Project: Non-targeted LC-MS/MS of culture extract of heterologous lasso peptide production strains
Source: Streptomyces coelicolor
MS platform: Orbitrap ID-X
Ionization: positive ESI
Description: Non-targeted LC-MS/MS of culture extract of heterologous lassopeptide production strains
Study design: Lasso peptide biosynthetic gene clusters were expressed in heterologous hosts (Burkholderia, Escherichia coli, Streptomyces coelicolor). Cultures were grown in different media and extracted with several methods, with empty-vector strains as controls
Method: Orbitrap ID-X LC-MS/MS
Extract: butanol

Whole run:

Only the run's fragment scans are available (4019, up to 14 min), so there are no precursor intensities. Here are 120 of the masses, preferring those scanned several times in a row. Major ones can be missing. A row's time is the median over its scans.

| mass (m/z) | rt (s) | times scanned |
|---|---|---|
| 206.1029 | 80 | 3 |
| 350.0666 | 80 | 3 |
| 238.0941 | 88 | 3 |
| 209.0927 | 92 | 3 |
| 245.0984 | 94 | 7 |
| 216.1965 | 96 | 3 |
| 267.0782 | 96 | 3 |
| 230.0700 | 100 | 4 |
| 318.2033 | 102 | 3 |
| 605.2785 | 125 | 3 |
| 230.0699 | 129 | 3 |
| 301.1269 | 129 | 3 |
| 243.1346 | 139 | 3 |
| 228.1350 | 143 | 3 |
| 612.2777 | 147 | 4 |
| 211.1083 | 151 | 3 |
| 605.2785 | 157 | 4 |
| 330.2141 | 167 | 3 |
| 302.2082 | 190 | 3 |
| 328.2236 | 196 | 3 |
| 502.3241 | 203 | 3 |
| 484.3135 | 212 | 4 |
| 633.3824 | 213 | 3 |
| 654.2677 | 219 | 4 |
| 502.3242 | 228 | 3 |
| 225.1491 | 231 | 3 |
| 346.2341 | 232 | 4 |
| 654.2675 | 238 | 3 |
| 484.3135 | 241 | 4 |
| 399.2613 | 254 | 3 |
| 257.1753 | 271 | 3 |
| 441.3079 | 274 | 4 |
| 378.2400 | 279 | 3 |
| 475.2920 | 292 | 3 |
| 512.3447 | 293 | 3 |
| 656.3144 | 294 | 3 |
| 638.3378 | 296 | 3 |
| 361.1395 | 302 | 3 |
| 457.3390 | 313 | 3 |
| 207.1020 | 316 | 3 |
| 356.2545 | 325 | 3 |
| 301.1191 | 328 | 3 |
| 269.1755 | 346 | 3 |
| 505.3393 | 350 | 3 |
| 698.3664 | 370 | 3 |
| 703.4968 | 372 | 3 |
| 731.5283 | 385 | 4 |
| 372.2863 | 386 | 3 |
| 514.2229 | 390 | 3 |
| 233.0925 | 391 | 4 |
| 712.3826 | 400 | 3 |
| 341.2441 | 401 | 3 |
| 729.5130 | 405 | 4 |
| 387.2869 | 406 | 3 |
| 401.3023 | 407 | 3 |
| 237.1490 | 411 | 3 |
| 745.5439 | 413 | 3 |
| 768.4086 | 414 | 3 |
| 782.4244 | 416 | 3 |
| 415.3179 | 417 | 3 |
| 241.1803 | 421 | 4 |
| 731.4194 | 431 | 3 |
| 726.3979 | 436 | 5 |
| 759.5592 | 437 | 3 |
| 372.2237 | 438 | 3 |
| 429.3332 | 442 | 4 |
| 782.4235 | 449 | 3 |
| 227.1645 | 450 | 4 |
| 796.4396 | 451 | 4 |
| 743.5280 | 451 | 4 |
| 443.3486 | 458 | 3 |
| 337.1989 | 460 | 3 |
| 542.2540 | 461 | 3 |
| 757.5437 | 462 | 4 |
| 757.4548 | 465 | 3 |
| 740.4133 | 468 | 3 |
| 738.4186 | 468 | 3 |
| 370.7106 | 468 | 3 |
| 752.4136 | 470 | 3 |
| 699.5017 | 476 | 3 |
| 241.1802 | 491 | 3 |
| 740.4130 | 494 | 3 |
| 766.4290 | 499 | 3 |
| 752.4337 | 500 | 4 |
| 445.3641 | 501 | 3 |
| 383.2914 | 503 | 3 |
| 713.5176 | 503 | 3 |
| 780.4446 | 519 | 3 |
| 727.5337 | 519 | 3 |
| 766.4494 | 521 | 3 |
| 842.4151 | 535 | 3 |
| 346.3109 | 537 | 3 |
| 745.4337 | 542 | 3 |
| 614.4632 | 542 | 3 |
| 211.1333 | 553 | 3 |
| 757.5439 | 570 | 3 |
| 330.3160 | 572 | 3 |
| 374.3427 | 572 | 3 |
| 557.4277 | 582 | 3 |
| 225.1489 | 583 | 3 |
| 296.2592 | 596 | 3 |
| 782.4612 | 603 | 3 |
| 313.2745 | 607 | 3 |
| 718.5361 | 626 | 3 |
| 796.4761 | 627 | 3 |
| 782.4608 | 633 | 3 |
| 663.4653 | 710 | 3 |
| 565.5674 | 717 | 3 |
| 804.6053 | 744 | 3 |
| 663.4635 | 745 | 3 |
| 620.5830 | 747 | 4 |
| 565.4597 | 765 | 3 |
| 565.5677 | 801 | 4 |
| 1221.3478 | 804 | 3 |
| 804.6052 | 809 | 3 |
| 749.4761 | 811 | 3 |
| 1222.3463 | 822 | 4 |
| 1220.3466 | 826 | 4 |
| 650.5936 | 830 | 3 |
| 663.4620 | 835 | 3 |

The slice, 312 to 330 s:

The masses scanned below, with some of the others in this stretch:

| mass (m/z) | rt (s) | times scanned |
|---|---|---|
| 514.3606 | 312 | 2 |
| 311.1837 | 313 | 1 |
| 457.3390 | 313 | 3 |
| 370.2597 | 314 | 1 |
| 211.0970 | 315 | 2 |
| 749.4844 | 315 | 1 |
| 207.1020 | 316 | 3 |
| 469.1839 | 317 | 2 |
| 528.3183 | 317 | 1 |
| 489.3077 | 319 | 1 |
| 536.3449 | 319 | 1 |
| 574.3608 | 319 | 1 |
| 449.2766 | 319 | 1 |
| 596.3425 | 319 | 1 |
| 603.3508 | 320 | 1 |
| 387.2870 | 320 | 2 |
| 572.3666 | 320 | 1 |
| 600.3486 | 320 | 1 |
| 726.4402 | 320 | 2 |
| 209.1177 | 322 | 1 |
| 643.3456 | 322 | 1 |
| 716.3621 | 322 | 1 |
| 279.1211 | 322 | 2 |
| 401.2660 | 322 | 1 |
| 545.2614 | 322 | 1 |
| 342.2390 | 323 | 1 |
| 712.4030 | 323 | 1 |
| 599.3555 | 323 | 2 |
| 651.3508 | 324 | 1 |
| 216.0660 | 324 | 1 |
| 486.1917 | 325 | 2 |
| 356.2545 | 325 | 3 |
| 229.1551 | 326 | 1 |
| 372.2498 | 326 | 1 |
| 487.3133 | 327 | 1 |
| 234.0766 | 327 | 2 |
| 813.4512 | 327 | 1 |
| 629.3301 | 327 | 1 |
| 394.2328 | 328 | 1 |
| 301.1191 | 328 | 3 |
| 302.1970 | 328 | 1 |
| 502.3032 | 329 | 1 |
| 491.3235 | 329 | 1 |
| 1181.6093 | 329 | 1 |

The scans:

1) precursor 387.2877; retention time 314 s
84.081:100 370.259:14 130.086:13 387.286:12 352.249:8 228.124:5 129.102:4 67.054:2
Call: Ion C20H39N2O5+, likely [M+H]+ of C20H38N2O5; structure open. Estimated probability 0.81. Class: Carboxylic acids and derivatives.
Fragment ions:
- 84.081: C5H10N+
- 130.086: C6H12NO2+
- 228.124: C11H18NO4+
- 352.249: C20H34NO4+
- 370.259: C20H36NO5+
- 387.286: C20H39N2O5+ (precursor)

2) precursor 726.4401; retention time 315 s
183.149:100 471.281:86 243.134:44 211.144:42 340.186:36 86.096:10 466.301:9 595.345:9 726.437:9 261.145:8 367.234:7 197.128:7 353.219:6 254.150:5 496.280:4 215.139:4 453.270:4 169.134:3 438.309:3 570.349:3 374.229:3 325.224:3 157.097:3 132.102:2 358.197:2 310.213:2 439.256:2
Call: Best ion formula, uncertain: C34H60N7O10+. Estimated probability 0.60.
Fragment ions:
- 86.096: C5H12N+
- 183.149: C10H19N2O+
- 197.128: C10H17N2O2+
- 211.144: C11H19N2O2+
- 243.134: C11H19N2O4+
- 254.150: C12H20N3O3+
- 340.186: C16H26N3O5+
- 353.219: C17H29N4O4+
- 471.281: C22H39N4O7+
- 595.345: C28H47N6O8+
- 726.437: C34H60N7O10+ (precursor)

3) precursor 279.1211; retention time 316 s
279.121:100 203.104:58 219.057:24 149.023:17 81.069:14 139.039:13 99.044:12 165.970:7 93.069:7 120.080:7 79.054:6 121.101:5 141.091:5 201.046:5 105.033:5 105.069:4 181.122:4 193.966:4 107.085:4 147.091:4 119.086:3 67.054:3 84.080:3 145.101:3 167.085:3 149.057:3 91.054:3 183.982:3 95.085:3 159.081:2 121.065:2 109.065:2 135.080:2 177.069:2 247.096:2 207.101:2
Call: By mass alone: 147.091 C9H11N2+, 145.101 C11H13+, 121.101 C9H13+, 120.080 C8H10N+, 119.086 C9H11+, 107.085 C8H11+, 105.069 C8H9+, 84.080 C5H10N+, 81.069 C6H9+, 79.054 C6H7+, 67.054 C5H7+.

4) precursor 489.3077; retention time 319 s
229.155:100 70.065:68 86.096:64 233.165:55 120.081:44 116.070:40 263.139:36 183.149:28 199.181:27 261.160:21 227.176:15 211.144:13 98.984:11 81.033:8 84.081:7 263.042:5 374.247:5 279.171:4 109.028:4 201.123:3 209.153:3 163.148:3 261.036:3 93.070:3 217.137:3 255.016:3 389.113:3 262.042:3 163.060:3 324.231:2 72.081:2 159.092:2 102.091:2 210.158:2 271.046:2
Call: Ion C26H41N4O5+, likely [M+H]+ of C26H40N4O5; structure open. Estimated probability 0.93. Class: Polypeptides.
Fragment ions:
- 70.065: C4H8N+
- 81.033: C5H5O+
- 84.081: C5H10N+
- 86.096: C5H12N+
- 116.070: C5H10NO2+
- 120.081: C8H10N+
- 183.149: C10H19N2O+
- 199.181: C11H23N2O+
- 211.144: C11H19N2O2+
- 227.176: C12H23N2O2+
- 229.155: C11H21N2O3+
- 233.165: C14H21N2O+
- 261.160: C15H21N2O2+
- 263.042: C10H7N4O5+
- 263.139: C14H19N2O3+
- 279.171: C15H23N2O3+

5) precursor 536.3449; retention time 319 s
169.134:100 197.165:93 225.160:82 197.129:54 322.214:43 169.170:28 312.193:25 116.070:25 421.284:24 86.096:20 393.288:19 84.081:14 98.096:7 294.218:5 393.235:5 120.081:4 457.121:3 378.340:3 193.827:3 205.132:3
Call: Ion C25H47N5NaO6+, likely [M+Na]+ of C25H47N5O6; structure open. Another ion of the same compound would help confirm this. Estimated probability 0.75.
Fragment ions:
- 84.081: C5H10N+
- 86.096: C5H12N+
- 98.096: C6H12N+
- 116.070: C5H10NO2+
- 120.081: C8H10N+
- 169.134: C9H17N2O+
- 169.170: C10H21N2+
- 197.129: C10H17N2O2+
- 197.165: C11H21N2O+
- 225.160: C12H21N2O2+
- 312.193: C18H27NNaO2+

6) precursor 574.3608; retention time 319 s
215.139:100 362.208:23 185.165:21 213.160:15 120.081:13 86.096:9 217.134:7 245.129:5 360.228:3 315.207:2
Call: Ion C30H48N5O6+, likely [M+H]+ of C30H47N5O6; structure open. Estimated probability 0.99. Class: Polypeptides.
Fragment ions:
- 86.096: C5H12N+
- 120.081: C8H10N+
- 185.165: C10H21N2O+
- 213.160: C11H21N2O2+
- 215.139: C10H19N2O3+
- 217.134: C13H17N2O+
- 245.129: C14H17N2O2+
- 362.208: C19H28N3O4+

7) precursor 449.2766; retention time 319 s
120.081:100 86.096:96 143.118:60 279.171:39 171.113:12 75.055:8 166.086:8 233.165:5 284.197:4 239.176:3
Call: Ion C23H37N4O5+, likely [M+H]+ of C23H36N4O5; structure open. Estimated probability 0.99.
Fragment ions:
- 75.055: C2H7N2O+
- 86.096: C5H12N+
- 120.081: C8H10N+
- 143.118: C7H15N2O+
- 166.086: C9H12NO2+
- 171.113: C8H15N2O2+
- 233.165: C14H21N2O+
- 279.171: C15H23N2O3+

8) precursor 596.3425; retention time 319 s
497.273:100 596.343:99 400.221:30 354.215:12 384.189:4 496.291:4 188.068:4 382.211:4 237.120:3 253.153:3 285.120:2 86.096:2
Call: Appears at about the same time as scan 6, and the two masses fit one molecule, C30H47N5O6, as [M+H]+ there and [M+Na]+ here. The ion is then C30H47N5NaO6+.
Fragment ions:
- 497.273: C25H38N4NaO5+
- 596.343: C30H47N5NaO6+ (precursor)

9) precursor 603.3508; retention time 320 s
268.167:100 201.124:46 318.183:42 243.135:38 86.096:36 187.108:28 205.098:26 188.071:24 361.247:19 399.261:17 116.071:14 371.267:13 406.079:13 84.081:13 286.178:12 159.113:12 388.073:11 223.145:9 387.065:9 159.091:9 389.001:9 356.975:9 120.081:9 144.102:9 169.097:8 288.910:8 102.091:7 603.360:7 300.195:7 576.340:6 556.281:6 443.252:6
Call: By mass alone: 169.097 C8H13N2O2+, 159.113 C7H15N2O2+, 159.091 C10H11N2+, 144.102 C7H14NO2+, 120.081 C8H10N+, 116.071 C5H10NO2+, 86.096 C5H12N+, 84.081 C5H10N+.

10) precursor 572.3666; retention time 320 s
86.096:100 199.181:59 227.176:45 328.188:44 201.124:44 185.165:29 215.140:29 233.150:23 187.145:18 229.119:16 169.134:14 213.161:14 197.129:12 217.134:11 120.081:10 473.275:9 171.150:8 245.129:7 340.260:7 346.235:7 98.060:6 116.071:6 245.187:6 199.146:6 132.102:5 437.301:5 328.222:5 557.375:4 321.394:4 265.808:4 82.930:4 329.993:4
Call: Ion C27H50N5O8+, likely [M+H]+ of C27H49N5O8; structure open. Estimated probability 0.74. Class: Carboxylic acids and derivatives.
Candidates for C27H49N5O8 [M+H]+, with the chance of each:
- CCC(C)C(N)C(=O)NC(C(=O)NC(CC(=O)O)C(=O)NC(C(=O)NC(C(=O)O)C(C)CC)C(C)CC)C(C)C, p=7%
- CCC(C)C(NC(=O)C(NC(=O)C(CC(=O)O)NC(=O)C(NC(=O)C(N)CC(C)C)C(C)C)C(C)CC)C(=O)O (in silico), p=3%
- not listed, p=90%
Fragment ions:
- 86.096: C5H12N+
- 98.060: C5H8NO+
- 116.071: C5H10NO2+
- 120.081: C8H10N+
- 132.102: C6H14NO2+
- 169.134: C9H17N2O+
- 171.150: C9H19N2O+
- 185.165: C10H21N2O+
- 187.145: C9H19N2O2+
- 197.129: C10H17N2O2+
- 199.181: C11H23N2O+
- 201.124: C9H17N2O3+
- 213.161: C11H21N2O2+
- 215.140: C10H19N2O3+
- 217.134: C13H17N2O+
- 227.176: C12H23N2O2+
- 229.119: C10H17N2O4+
- 233.150: C10H21N2O4+
- 245.129: C14H17N2O2+
- 245.187: C12H25N2O3+
- 328.222: C16H30N3O4+
- 340.260: C18H34N3O3+
- 346.235: C16H32N3O5+
- 437.301: C24H41N2O5+
- 473.275: C25H37N4O5+

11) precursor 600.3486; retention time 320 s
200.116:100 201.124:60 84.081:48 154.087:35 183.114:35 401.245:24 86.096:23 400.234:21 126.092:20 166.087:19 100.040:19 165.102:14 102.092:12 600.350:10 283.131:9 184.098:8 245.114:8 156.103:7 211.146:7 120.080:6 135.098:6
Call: By mass alone: 166.087 C9H12NO2+, 156.103 C8H14NO2+, 154.087 C8H12NO2+, 126.092 C7H12NO+, 120.080 C8H10N+, 102.092 C5H12NO+, 100.040 C4H6NO2+, 86.096 C5H12N+, 84.081 C5H10N+.

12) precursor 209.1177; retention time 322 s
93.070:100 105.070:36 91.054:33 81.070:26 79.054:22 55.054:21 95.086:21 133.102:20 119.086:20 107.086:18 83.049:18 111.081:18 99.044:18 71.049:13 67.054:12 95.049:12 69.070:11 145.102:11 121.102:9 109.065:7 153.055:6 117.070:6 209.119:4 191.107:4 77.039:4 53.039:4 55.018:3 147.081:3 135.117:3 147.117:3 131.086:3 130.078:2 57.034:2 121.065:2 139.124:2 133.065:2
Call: Composition C12H17O3+; not identified further. Estimated probability 0.99.
Fragment ions:
- 55.054: C4H7+
- 67.054: C5H7+
- 69.070: C5H9+
- 71.049: C4H7O+
- 77.039: C6H5+
- 79.054: C6H7+
- 81.070: C6H9+
- 83.049: C5H7O+
- 91.054: C7H7+
- 93.070: C7H9+
- 95.049: C6H7O+
- 95.086: C7H11+
- 99.044: C5H7O2+
- 105.070: C8H9+
- 107.086: C8H11+
- 109.065: C7H9O+
- 111.081: C7H11O+
- 117.070: C9H9+
- 119.086: C9H11+
- 121.102: C9H13+
- 133.102: C10H13+
- 145.102: C11H13+
- 153.055: C8H9O3+
- 191.107: C12H15O2+
- 209.119: C12H17O3+ (precursor)

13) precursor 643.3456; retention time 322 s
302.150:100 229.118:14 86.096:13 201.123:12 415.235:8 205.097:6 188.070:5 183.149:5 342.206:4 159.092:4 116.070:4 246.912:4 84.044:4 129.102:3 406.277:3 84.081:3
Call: Ion C32H47N6O8+, likely [M+H]+ of C32H46N6O8; structure open. Estimated probability 0.72.
Candidates for C32H46N6O8 [M+H]+, with the chance of each:
- CCC(C)C(NC(=O)C(N)CC(=O)O)C(=O)NC(C(=O)N1CCCC1C(=O)NC(Cc1c[nH]c2ccccc12)C(=O)O)C(C)CC (in silico), p=10%
- CCC(C)C(NC(=O)C(NC(=O)C(N)CCC(=O)O)C(C)C)C(=O)N1CCCC1C(=O)NC(Cc1c[nH]c2ccccc12)C(=O)O (in silico), p=4%
- CCC(C)C(NC(=O)C(CCC(=O)O)NC(=O)C(N)C(C)C)C(=O)NC(Cc1c[nH]c2ccccc12)C(=O)N1CCCC1C(=O)O (in silico), p=3%
- not listed, p=83%
Fragment ions:
- 86.096: C5H12N+
- 183.149: C10H19N2O+
- 188.070: C11H10NO2+
- 201.123: C9H17N2O3+
- 205.097: C11H13N2O2+
- 229.118: C10H17N2O4+
- 302.150: C16H20N3O3+
- 342.206: C21H28NO3+
- 415.235: C22H31N4O4+

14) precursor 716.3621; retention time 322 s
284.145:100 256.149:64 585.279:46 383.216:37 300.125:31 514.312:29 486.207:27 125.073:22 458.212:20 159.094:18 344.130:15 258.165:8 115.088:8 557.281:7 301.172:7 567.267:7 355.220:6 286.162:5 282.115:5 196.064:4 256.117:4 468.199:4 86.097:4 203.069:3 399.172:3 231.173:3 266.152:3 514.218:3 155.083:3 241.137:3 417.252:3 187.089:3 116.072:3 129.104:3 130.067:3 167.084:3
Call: Best ion formula, uncertain: C34H50N7O10+. Estimated probability 0.72.
Fragment ions:
- 284.145: C9H22N3O7+
- 300.125: C18H14N5+
- 301.172: C9H25N4O7+
- 355.220: C13H31N4O7+
- 486.207: C21H32N3O10+
- 557.281: C25H41N4O10+
- 567.267: C26H39N4O10+

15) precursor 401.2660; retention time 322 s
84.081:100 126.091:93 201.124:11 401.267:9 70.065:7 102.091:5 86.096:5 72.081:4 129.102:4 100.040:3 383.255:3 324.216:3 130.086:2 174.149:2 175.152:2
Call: Ion C20H37N2O6+, likely [M+H]+ of C20H36N2O6; structure open. Estimated probability 0.72.
Candidates for C20H36N2O6 [M+H]+, with the chance of each:
- CC(=O)NCCCCC(NC(=O)CCCCCCCCCCC(=O)O)C(=O)O (in silico), p=6%
- CC(=O)NC(CCCCNC(=O)CCCCCCCCCCC(=O)O)C(=O)O (in silico), p=5%
- not listed, p=89%
Fragment ions:
- 70.065: C4H8N+
- 84.081: C5H10N+
- 86.096: C5H12N+
- 102.091: C5H12NO+
- 126.091: C7H12NO+
- 201.124: C9H17N2O3+
- 401.267: C20H37N2O6+ (precursor)

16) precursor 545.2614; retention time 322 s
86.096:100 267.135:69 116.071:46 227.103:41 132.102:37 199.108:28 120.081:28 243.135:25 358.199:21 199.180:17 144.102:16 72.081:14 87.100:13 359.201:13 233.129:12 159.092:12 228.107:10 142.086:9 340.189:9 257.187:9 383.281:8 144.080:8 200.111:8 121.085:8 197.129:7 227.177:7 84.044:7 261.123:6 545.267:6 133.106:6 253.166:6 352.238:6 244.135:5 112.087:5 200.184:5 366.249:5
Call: By mass alone: 159.092 C10H11N2+, 144.102 C7H14NO2+, 144.080 C10H10N+, 142.086 C7H12NO2+, 132.102 C6H14NO2+, 120.081 C8H10N+, 116.071 C5H10NO2+, 112.087 C5H10N3+, 86.096 C5H12N+, 84.044 C4H6NO+, 72.081 C4H10N+.

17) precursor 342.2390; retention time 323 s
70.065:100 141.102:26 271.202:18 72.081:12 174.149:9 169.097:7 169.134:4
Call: Ion C17H32N3O4+, likely [M+H]+ of C17H31N3O4; structure open. Estimated probability 0.84.
Candidates for C17H31N3O4 [M+H]+, with the chance of each:
- diprotin A, CCC(C)C(N)C(=O)N1CCCC1C(=O)NC(C(=O)O)C(C)CC, p=20%
- not listed, p=80%
Fragment ions:
- 70.065: C4H8N+
- 72.081: C4H10N+
- 141.102: C7H13N2O+
- 169.097: C8H13N2O2+
- 174.149: C9H20NO2+
- 271.202: C14H27N2O3+

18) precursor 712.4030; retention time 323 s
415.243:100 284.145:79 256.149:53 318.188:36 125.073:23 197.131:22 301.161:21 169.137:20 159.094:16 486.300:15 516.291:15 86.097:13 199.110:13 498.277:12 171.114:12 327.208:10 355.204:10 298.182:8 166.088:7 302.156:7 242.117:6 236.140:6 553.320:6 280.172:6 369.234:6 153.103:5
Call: Best ion formula, uncertain: C36H54N7O8+. Estimated probability 0.63.
Fragment ions:
- 86.097: C5H12N+
- 199.110: C12H13N3+•
- 236.140: C12H18N3O2+
- 280.172: C8H22N7O4+
- 284.145: C9H22N3O7+
- 298.182: C19H24NO2+
- 302.156: C9H24N3O8+
- 318.188: C11H24N7O4+
- 327.208: C20H27N2O2+
- 553.320: C34H41N4O3+

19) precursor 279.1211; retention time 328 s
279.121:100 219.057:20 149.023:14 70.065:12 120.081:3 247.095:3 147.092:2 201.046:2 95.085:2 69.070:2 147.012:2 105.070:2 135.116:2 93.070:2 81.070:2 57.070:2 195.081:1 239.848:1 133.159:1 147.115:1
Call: Neutral losses: CH4O to 247.095. By mass alone: 147.092 C9H11N2+, 120.081 C8H10N+, 105.070 C8H9+, 95.085 C7H11+, 93.070 C7H9+, 81.070 C6H9+, 70.065 C4H8N+, 69.070 C5H9+, 57.070 C4H9+.

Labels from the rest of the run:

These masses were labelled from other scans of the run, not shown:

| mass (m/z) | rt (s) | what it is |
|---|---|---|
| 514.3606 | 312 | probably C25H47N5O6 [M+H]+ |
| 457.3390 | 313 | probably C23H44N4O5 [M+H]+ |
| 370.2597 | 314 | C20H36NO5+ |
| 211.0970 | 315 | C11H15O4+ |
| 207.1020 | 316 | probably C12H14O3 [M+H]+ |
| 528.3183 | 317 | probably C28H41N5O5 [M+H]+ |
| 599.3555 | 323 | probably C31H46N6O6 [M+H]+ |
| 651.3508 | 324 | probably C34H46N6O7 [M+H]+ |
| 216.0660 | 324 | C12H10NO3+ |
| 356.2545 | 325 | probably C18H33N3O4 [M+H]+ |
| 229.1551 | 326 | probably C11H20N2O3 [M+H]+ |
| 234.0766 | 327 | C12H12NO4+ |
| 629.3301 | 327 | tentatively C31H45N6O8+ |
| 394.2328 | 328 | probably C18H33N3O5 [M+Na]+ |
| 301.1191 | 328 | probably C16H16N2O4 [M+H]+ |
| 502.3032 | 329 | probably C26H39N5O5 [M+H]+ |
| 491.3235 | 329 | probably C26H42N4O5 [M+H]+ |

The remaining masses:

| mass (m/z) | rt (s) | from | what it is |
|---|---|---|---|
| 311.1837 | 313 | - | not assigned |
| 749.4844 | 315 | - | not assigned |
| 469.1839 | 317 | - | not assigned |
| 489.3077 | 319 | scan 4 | probably C26H40N4O5 [M+H]+ |
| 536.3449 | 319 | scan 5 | probably C25H47N5O6 [M+Na]+ |
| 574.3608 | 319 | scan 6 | probably C30H47N5O6 [M+H]+ |
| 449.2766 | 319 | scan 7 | probably C23H36N4O5 [M+H]+ |
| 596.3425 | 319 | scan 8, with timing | probably [M+Na]+ of the molecule that gives 574.3608 (C30H47N5O6) |
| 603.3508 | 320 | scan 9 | not assigned |
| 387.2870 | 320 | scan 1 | probably C20H38N2O5 [M+H]+ |
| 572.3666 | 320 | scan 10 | probably C27H49N5O8 [M+H]+ |
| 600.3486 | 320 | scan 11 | not assigned |
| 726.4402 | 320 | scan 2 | tentatively C34H60N7O10+ |
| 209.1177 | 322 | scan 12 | C12H17O3+ |
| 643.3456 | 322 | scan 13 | probably C32H46N6O8 [M+H]+ |
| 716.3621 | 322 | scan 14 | tentatively C34H50N7O10+ |
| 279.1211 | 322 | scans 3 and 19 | not assigned |
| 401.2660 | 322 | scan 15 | probably C20H36N2O6 [M+H]+ |
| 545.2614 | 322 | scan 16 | not assigned |
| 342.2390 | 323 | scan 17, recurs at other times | probably C17H31N3O4 [M+H]+ (perhaps background, or a peak's tail) |
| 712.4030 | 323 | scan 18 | tentatively C36H54N7O8+ |
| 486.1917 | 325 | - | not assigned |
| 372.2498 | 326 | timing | probably [M+H]+ of the molecule that gives 394.2328 (C18H33N3O5) |
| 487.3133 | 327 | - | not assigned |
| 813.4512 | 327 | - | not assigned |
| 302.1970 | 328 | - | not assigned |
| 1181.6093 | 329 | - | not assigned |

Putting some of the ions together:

- At 319 s, 2 masses probably come from one molecule, C30H47N5O6: 574.3608 [M+H]+ and 596.3425 [M+Na]+.
- At 328 s, 2 masses probably come from one molecule, C18H33N3O5: 394.2328 [M+Na]+ and 372.2498 [M+H]+.